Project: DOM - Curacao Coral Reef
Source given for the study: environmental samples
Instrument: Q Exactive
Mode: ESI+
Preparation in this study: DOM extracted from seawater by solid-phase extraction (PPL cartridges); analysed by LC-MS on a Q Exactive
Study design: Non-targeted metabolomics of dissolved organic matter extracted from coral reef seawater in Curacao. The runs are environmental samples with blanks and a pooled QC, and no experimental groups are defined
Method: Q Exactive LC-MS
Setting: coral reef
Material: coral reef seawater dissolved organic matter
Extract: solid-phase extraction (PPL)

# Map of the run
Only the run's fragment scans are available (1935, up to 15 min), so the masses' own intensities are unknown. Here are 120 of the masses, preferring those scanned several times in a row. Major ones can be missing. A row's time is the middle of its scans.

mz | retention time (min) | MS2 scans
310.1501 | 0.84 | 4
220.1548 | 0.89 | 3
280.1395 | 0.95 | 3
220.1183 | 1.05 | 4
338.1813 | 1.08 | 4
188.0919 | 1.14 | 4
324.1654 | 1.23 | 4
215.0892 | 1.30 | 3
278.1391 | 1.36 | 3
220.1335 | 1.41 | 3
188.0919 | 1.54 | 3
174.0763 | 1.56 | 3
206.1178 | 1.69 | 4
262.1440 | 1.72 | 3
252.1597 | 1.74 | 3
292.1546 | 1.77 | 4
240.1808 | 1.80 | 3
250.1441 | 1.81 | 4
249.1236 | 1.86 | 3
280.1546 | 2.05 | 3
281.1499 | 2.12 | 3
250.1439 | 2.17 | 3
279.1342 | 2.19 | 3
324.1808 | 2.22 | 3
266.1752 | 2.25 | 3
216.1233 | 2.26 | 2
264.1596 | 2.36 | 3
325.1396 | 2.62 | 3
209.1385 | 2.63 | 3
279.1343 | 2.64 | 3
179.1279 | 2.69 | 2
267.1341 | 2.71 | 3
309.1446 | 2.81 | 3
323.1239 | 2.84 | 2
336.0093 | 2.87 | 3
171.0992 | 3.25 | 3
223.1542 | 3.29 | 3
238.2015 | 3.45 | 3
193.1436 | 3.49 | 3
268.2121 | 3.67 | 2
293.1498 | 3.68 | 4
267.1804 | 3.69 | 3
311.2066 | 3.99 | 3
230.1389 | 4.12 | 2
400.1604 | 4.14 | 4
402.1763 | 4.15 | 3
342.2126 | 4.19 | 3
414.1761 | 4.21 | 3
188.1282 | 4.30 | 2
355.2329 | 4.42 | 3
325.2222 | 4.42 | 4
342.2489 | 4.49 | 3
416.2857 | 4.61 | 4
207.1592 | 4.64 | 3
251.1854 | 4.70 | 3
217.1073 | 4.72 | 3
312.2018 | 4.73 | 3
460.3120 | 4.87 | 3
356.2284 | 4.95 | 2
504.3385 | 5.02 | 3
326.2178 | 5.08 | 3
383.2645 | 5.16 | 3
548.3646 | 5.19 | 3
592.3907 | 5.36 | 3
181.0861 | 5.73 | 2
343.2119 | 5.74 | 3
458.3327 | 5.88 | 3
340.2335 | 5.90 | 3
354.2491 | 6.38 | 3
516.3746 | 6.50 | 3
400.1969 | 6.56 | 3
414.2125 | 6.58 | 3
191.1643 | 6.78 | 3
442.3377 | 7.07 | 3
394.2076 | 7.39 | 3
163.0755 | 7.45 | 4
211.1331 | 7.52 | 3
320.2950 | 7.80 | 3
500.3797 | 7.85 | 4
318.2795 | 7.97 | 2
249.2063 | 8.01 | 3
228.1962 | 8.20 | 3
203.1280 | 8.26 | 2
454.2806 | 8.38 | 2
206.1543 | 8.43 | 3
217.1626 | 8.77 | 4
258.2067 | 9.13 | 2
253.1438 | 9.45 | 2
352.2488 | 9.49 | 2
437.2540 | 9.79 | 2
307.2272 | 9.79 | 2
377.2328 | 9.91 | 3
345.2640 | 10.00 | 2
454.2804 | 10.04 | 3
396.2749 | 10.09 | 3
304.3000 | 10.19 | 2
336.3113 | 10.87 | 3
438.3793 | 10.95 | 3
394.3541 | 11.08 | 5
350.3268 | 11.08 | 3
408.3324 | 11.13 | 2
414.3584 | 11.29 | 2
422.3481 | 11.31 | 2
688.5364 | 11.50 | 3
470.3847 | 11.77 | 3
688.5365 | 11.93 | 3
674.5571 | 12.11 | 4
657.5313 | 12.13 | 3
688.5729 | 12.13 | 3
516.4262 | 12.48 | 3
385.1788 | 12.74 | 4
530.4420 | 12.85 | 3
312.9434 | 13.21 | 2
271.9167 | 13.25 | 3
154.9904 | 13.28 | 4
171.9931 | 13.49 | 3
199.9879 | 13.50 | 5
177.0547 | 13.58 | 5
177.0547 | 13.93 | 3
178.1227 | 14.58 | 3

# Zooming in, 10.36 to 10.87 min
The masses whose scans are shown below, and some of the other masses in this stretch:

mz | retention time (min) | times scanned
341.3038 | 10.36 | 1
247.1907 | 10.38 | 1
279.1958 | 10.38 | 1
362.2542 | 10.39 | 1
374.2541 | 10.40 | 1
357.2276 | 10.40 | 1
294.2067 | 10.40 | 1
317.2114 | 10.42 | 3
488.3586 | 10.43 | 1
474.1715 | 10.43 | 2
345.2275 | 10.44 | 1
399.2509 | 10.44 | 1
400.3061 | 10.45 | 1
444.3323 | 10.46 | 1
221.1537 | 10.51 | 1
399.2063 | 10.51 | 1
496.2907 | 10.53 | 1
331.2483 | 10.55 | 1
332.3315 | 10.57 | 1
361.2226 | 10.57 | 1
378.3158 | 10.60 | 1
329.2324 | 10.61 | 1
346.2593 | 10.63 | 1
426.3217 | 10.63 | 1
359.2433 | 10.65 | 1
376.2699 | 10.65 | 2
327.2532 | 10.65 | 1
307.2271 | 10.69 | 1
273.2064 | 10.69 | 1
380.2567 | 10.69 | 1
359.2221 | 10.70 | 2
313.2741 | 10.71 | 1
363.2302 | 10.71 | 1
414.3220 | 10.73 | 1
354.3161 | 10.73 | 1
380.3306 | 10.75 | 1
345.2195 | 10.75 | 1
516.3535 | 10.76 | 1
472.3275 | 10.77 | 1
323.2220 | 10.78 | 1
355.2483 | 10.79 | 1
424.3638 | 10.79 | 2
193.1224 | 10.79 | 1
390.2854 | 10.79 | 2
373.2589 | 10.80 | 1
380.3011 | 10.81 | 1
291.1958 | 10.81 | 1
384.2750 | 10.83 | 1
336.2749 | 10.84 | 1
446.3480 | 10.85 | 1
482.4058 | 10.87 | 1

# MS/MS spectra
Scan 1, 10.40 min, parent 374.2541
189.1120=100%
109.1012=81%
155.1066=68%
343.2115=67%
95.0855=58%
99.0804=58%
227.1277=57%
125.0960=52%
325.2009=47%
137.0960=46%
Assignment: Assigned product ions: 189.1120 C9H17O4+, 109.1012 C8H13+. C19H36NO6+; most likely C19H32O6 as [M+NH4]+. No structure assigned. Estimated probability 0.87.

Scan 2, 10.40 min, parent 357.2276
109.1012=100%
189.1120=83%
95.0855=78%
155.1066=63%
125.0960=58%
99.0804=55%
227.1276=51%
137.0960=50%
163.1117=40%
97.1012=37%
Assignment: Comes out with scan 1, and the two masses fit one molecule, C19H32O6, as [M+NH4]+ there and [M+H]+ here. So this ion is probably C19H33O6+.

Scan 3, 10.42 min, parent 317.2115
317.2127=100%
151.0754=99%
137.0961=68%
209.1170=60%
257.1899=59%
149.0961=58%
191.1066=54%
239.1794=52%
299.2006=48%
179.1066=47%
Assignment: Ion formula C20H29O3+; adduct and structure open. Estimated probability 1.00.

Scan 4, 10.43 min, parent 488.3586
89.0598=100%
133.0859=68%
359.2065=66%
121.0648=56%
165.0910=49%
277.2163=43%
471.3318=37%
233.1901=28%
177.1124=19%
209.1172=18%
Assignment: Losses from the precursor: NH3 to 471.3318. Assigned ions: 471.3318 C26H47O7+, 359.2065 C18H31O7+, 233.1901 C16H25O+, 209.1172 C12H17O3+, 165.0910 C10H13O2+, 121.0648 C8H9O+. [M+NH4]+ of C26H46O7, probably CC(C)(C)CC(C)(C)c1ccc(OCCOCCOCCOCCOCCOCCO)cc1. Estimated probability 0.78. Likely class: Benzene and substituted derivatives.
Chance of each structure for C26H46O7 [M+NH4]+:
CC(C)(C)CC(C)(C)c1ccc(OCCOCCOCCOCCOCCOCCO)cc1 (0.78)
not listed (0.22)

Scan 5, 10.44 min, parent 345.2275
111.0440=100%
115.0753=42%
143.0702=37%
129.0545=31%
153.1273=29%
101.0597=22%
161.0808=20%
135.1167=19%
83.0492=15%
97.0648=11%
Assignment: Assigned product ions: 143.0702 C7H11O3+, 129.0545 C6H9O3+, 115.0753 C6H11O2+, 111.0440 C6H7O2+. C18H33O6+; most likely C18H32O6 as [M+H]+. No structure assigned. Estimated probability 1.00. Likely class: Fatty Acyls.

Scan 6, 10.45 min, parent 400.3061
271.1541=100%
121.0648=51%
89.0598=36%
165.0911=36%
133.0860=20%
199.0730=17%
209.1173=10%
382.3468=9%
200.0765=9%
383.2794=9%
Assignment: Fragment formulas: 271.1541 C14H23O5+, 209.1173 C12H17O3+, 165.0911 C10H13O2+, 121.0648 C8H9O+. Tentatively Triton X-45(n=4), CC(C)(C)CC(C)(C)c1ccc(OCCOCCOCCOCCO)cc1 or a related isomer (C22H38O5, [M+NH4]+). Estimated probability 0.51.
Chance of each structure for C22H38O5 [M+NH4]+:
Triton X-45(n=4), CC(C)(C)CC(C)(C)c1ccc(OCCOCCOCCOCCO)cc1 (0.35)
not listed (0.65)

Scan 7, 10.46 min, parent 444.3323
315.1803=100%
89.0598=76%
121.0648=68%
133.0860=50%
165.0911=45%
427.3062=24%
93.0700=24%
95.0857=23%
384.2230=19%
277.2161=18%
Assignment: Assigned product ions: 427.3062 C24H43O6+, 315.1803 C16H27O6+, 165.0911 C10H13O2+, 121.0648 C8H9O+, 95.0857 C7H11+, 93.0700 C7H9+. Ion formula C24H46NO6+; adduct and structure open. Estimated probability 1.00.

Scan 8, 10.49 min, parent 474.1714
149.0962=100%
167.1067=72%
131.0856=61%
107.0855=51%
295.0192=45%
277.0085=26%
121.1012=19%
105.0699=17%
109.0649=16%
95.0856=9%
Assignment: Low-mass fragments fit 167.1067 C10H15O2+, 149.0962 C10H13O+, 131.0856 C10H11+, 121.1012 C9H13+, 107.0855 C8H11+. Ranked ion formulas (unconfirmed): C31H24NO4+ 0.10.

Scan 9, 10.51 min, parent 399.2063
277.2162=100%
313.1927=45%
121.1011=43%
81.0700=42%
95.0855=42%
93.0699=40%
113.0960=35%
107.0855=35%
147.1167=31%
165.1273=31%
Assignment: Low-mass fragments fit 121.1011 C9H13+, 113.0960 C7H13O+, 95.0855 C7H11+, 93.0699 C7H9+, 81.0700 C6H9+. Ranked ion formulas (unconfirmed): C22H33NaO3P+ 0.15.

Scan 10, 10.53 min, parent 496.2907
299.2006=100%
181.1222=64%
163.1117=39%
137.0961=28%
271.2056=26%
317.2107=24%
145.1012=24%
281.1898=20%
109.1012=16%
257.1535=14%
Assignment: Peaks explained: 317.2107 C20H29O3+, 299.2006 C20H27O2+, 271.2056 C19H27O+, 181.1222 C11H17O2+, 163.1117 C11H15O+, 137.0961 C9H13O+. C26H42NO8+; most likely C26H38O8 as [M+NH4]+. No structure assigned. Estimated probability 0.99. Likely class: Prenol lipids.

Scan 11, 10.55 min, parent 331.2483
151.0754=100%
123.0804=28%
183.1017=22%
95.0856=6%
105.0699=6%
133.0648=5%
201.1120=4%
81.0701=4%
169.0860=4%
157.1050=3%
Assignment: Peaks explained: 151.0754 C9H11O2+, 123.0804 C8H11O+, 105.0699 C8H9+, 95.0856 C7H11+. C18H35O5+; most likely C18H34O5 as [M+H]+. No structure assigned. Estimated probability 0.84.

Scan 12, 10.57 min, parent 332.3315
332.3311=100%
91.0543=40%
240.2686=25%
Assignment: Assigned product ions: 240.2686 C16H34N+, 91.0543 C7H7+. Benzyl-dimethyl-tetradecylammonium, CCCCCCCCCCCCCC[N+](C)(C)Cc1ccccc1 or a close isomer (C23H42N, [M]+). Estimated probability 0.97. Likely class: Benzene and substituted derivatives.

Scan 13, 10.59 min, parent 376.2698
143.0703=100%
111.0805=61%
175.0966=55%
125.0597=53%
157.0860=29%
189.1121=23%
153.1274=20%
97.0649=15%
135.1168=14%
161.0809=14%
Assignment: Assigned ions: 143.0703 C7H11O3+, 111.0805 C7H11O+. Ion formula C19H38NO6+; adduct and structure open. Estimated probability 0.99. Likely class: Fatty Acyls.

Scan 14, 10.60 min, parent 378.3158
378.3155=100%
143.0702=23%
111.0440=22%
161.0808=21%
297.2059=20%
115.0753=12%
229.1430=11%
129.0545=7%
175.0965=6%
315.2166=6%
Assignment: Low-mass fragments fit 161.0808 C7H13O4+, 143.0702 C7H11O3+, 129.0545 C6H9O3+, 115.0753 C6H11O2+, 111.0440 C6H7O2+.

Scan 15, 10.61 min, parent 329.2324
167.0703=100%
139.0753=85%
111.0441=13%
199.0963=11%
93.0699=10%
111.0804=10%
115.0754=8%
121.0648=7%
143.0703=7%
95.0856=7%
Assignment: Fragments: 199.0963 C10H15O4+, 167.0703 C9H11O3+, 139.0753 C8H11O2+, 111.0804 C7H11O+, 111.0441 C6H7O2+, 93.0699 C7H9+. Ion formula C18H33O5+; adduct and structure open. Estimated probability 0.99.

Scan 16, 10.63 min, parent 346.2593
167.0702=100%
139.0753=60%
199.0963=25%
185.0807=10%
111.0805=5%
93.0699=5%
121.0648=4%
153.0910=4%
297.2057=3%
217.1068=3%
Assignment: Assigned ions: 167.0702 C9H11O3+, 139.0753 C8H11O2+. C18H36NO5+; most likely C18H32O5 as [M+NH4]+. No structure assigned. Estimated probability 0.88. Likely class: Fatty Acyls.

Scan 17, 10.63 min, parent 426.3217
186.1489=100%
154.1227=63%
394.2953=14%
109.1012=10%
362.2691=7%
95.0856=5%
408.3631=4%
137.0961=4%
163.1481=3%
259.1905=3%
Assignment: C24H44NO5+; most likely C24H43NO5 as [M+H]+. No structure assigned. Estimated probability 0.95.

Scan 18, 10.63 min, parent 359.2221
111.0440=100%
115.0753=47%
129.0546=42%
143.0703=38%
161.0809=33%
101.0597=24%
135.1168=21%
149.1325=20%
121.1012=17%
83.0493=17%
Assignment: Assigned product ions: 115.0753 C6H11O2+, 111.0440 C6H7O2+. Ion formula C22H31O4+; adduct and structure open. Estimated probability 0.99.

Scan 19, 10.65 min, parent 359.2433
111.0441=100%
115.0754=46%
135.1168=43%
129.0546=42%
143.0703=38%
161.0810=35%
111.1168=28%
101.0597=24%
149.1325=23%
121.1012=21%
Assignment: Assigned ions: 161.0810 C7H13O4+, 143.0703 C7H11O3+, 135.1168 C10H15+, 129.0546 C6H9O3+, 115.0754 C6H11O2+, 111.0441 C6H7O2+. C19H35O6+; most likely C19H34O6 as [M+H]+. No structure assigned. Estimated probability 0.95. Likely class: Fatty Acyls.

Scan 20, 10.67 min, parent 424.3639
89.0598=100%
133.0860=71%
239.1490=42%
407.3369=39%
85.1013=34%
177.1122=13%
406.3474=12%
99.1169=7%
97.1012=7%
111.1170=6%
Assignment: Losses from the precursor: NH3 to 407.3369. Fragments: 407.3369 C22H47O6+, 239.1490 C10H23O6+, 85.1013 C6H13+. [M+NH4]+ of C22H46O6; probably Laureth-5, CCCCCCCCCCCCOCCOCCOCCOCCOCCO or a near isomer. Estimated probability 0.80. Likely class: Organooxygen compounds.

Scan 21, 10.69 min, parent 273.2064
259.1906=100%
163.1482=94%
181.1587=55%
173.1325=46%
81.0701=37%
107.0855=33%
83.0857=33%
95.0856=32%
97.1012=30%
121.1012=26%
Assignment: Fragments: 259.1906 C14H27O4+, 181.1587 C12H21O+, 173.1325 C13H17+, 163.1482 C12H19+. C15H29O4+; most likely C15H28O4 as [M+H]+. No structure assigned. Estimated probability 0.99. Likely class: Fatty Acyls.
Chance of each structure for C15H28O4 [M+H]+:
Dimethyl brassylate, COC(=O)CCCCCCCCCCCC(=O)OC (0.15)
not listed (0.85)

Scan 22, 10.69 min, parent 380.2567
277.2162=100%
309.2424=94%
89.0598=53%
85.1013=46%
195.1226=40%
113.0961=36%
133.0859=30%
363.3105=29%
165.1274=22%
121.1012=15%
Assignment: Ranked ion formulas (unconfirmed): C18H39NO5P+ 0.55. Top candidate: [M+H]+ of C18H38NO5P. Under C18H39NO5P+: assigned ions: 277.2162 C18H29O2+, 165.1274 C11H17O+, 121.1012 C9H13+, 113.0961 C7H13O+, 85.1013 C6H13+.

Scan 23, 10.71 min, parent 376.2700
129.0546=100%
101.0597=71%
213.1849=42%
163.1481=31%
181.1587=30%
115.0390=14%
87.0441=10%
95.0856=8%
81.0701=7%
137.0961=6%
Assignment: Assigned ions: 213.1849 C13H25O2+, 129.0546 C6H9O3+, 101.0597 C5H9O2+. C19H38NO6+; most likely C19H34O6 as [M+NH4]+. No structure assigned. Estimated probability 0.99. Likely class: Fatty Acyls.

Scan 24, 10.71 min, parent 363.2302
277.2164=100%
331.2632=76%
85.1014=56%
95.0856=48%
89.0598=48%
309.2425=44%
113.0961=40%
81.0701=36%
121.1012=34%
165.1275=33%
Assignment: Low-mass fragments fit 113.0961 C7H13O+, 95.0856 C7H11+, 89.0598 C4H9O2+, 85.1014 C6H13+, 81.0701 C6H9+.

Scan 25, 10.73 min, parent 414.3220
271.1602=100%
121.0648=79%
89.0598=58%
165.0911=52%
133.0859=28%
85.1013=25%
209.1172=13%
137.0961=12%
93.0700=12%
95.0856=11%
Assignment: Assigned product ions: 165.0911 C10H13O2+, 121.0648 C8H9O+, 85.1013 C6H13+. Ion formula C23H44NO5+; adduct and structure open. Estimated probability 1.00.

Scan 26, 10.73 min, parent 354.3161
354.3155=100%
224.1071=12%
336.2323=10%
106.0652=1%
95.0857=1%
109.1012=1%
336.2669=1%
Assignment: Low-mass fragments fit 106.0652 C7H8N+, 95.0857 C7H11+.

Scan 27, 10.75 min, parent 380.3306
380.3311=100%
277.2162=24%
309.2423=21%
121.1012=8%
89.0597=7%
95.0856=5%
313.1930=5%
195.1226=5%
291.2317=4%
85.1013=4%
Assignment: Low-mass fragments fit 121.1012 C9H13+, 95.0856 C7H11+, 89.0597 C4H9O2+, 85.1013 C6H13+.

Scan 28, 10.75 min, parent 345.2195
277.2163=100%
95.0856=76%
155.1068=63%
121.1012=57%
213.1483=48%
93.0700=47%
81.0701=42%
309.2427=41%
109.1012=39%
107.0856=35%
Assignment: Losses from the precursor: HCl to 309.2427. Low-mass fragments fit 155.1068 C9H15O2+, 121.1012 C9H13+, 95.0856 C7H11+, 93.0700 C7H9+, 81.0701 C6H9+. Ranked ion formulas (unconfirmed): C18H34O4P+ 0.12.

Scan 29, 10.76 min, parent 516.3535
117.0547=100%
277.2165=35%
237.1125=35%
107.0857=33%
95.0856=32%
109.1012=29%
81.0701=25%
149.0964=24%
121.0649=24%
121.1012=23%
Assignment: Fragments: 277.2165 C18H29O2+, 117.0547 C5H9O3+. C27H50NO8+; most likely C27H46O8 as [M+NH4]+. No structure assigned. Estimated probability 0.92.

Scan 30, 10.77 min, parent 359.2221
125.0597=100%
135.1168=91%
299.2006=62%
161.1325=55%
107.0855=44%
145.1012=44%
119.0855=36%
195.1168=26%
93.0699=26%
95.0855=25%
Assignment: Peaks explained: 299.2006 C20H27O2+, 161.1325 C12H17+, 135.1168 C10H15+, 125.0597 C7H9O2+. Ion formula C22H31O4+; adduct and structure open. Estimated probability 1.00.

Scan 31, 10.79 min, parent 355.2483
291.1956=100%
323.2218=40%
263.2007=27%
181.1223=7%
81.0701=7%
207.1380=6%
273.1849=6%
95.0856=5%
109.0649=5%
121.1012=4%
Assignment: Assigned product ions: 323.2218 C19H31O4+, 291.1956 C18H27O3+, 263.2007 C17H27O2+, 207.1380 C13H19O2+, 181.1223 C11H17O2+, 81.0701 C6H9+. C20H35O5+; most likely C20H34O5 as [M+H]+. No structure assigned. Estimated probability 0.91.

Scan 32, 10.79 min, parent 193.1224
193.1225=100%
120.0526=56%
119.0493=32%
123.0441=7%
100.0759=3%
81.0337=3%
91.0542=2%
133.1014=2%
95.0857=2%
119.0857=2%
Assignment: Fragments: 123.0441 C7H7O2+, 119.0493 C8H7O+. Ion formula C12H17O2+; adduct and structure open.

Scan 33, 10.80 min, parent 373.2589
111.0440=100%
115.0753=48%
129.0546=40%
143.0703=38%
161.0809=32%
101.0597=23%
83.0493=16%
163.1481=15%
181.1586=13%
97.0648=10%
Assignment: Assigned ions: 129.0546 C6H9O3+, 115.0753 C6H11O2+, 111.0440 C6H7O2+. C20H37O6+; most likely C20H36O6 as [M+H]+. No structure assigned. Estimated probability 0.99. Likely class: Fatty Acyls.

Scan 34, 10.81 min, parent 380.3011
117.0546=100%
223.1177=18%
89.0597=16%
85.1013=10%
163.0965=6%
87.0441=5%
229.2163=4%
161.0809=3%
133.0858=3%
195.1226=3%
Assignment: Fragments: 223.1177 C9H19O6+, 117.0546 C5H9O3+, 89.0597 C4H9O2+, 85.1013 C6H13+. C19H42NO6+; most likely C19H38O6 as [M+NH4]+. No structure assigned. Estimated probability 0.99.
Chance of each structure for C19H38O6 [M+NH4]+:
methyl 2-[2-[2-(2-decoxyethoxy)ethoxy]ethoxy]acetate, CCCCCCCCCCOCCOCCOCCOCC(=O)OC (0.46)
not listed (0.54)

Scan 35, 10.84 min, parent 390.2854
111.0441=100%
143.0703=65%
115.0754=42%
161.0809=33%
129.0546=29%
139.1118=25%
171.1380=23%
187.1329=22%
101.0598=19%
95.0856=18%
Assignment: Comes out with scan 33, and together they fit one molecule, C20H36O6, as [M+H]+ there and [M+NH4]+ here. The ion is then C20H40NO6+.

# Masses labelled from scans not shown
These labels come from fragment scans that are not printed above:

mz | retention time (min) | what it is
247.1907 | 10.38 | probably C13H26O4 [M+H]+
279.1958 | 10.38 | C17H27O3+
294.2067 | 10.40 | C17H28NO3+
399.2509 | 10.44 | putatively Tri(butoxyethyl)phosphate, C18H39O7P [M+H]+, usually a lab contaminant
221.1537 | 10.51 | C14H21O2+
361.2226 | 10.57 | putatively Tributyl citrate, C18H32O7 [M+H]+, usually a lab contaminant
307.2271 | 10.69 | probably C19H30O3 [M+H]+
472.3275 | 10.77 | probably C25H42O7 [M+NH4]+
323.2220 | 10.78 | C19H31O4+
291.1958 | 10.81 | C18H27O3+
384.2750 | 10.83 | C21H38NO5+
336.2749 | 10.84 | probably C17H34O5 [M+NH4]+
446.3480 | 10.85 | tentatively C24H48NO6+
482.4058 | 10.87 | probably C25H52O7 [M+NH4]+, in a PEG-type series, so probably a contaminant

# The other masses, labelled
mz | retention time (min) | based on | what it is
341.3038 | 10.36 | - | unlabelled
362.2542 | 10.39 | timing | probably [M+NH4]+ of the molecule that gives 345.2275 (C18H32O6)
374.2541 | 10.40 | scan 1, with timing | probably [M+NH4]+ of the molecule that gives 357.2276 (C19H32O6)
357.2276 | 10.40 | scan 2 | probably C19H32O6 [M+H]+
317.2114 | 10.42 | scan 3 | C20H29O3+
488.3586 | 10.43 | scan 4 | likely CC(C)(C)CC(C)(C)c1ccc(OCCOCCOCCOCCOCCOCCO)cc1, C26H46O7 [M+NH4]+, usually a lab contaminant
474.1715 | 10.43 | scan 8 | unlabelled
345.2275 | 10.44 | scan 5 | probably C18H32O6 [M+H]+
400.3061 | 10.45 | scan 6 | tentatively Triton X-45(n=4) or an isomer, C22H38O5 [M+NH4]+, usually a lab contaminant
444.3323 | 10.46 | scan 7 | C24H46NO6+
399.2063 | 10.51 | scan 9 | unlabelled
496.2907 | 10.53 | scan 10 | probably C26H38O8 [M+NH4]+
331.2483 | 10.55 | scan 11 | probably C18H34O5 [M+H]+
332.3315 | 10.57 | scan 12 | Benzyl-dimethyl-tetradecylammonium or an isomer, C23H42N [M]+, usually a lab contaminant
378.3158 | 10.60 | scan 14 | unlabelled
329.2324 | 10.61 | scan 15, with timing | probably [M+H]+ of the molecule that gives 346.2593 (C18H32O5)
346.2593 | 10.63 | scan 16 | probably C18H32O5 [M+NH4]+
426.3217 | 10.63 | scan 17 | probably C24H43NO5 [M+H]+
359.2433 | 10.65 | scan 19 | probably C19H34O6 [M+H]+
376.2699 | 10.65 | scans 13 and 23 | probably C19H34O6 [M+NH4]+
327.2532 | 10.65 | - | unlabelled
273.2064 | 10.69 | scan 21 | probably C15H28O4 [M+H]+
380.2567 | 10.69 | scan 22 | unlabelled
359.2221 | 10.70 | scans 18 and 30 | C22H31O4+
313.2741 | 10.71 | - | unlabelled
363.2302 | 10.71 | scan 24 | unlabelled
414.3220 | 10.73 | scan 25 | C23H44NO5+
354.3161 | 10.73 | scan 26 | unlabelled
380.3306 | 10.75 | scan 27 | unlabelled
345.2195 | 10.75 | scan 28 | unlabelled
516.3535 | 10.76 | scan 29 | probably C27H46O8 [M+NH4]+
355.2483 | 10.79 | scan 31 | probably C20H34O5 [M+H]+
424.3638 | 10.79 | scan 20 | likely Laureth-5 or an isomer, C22H46O6 [M+NH4]+, usually a lab contaminant
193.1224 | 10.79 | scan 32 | probably C12H17O2+
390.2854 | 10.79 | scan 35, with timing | probably [M+NH4]+ of the molecule that gives 373.2589 (C20H36O6)
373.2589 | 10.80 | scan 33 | probably C20H36O6 [M+H]+
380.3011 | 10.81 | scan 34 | probably C19H38O6 [M+NH4]+

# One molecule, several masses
- At 10.40 min, 2 masses probably come from one molecule, C19H32O6: 357.2276 [M+H]+ and 374.2541 [M+NH4]+.
- At 10.44 min, 2 masses probably come from one molecule, C18H32O6: 345.2275 [M+H]+ and 362.2542 [M+NH4]+.
- At 10.63 min, 2 masses probably come from one molecule, C18H32O5: 346.2593 [M+NH4]+ and 329.2324 [M+H]+.
- At 10.80 min, 2 masses probably come from one molecule, C20H36O6: 373.2589 [M+H]+ and 390.2854 [M+NH4]+.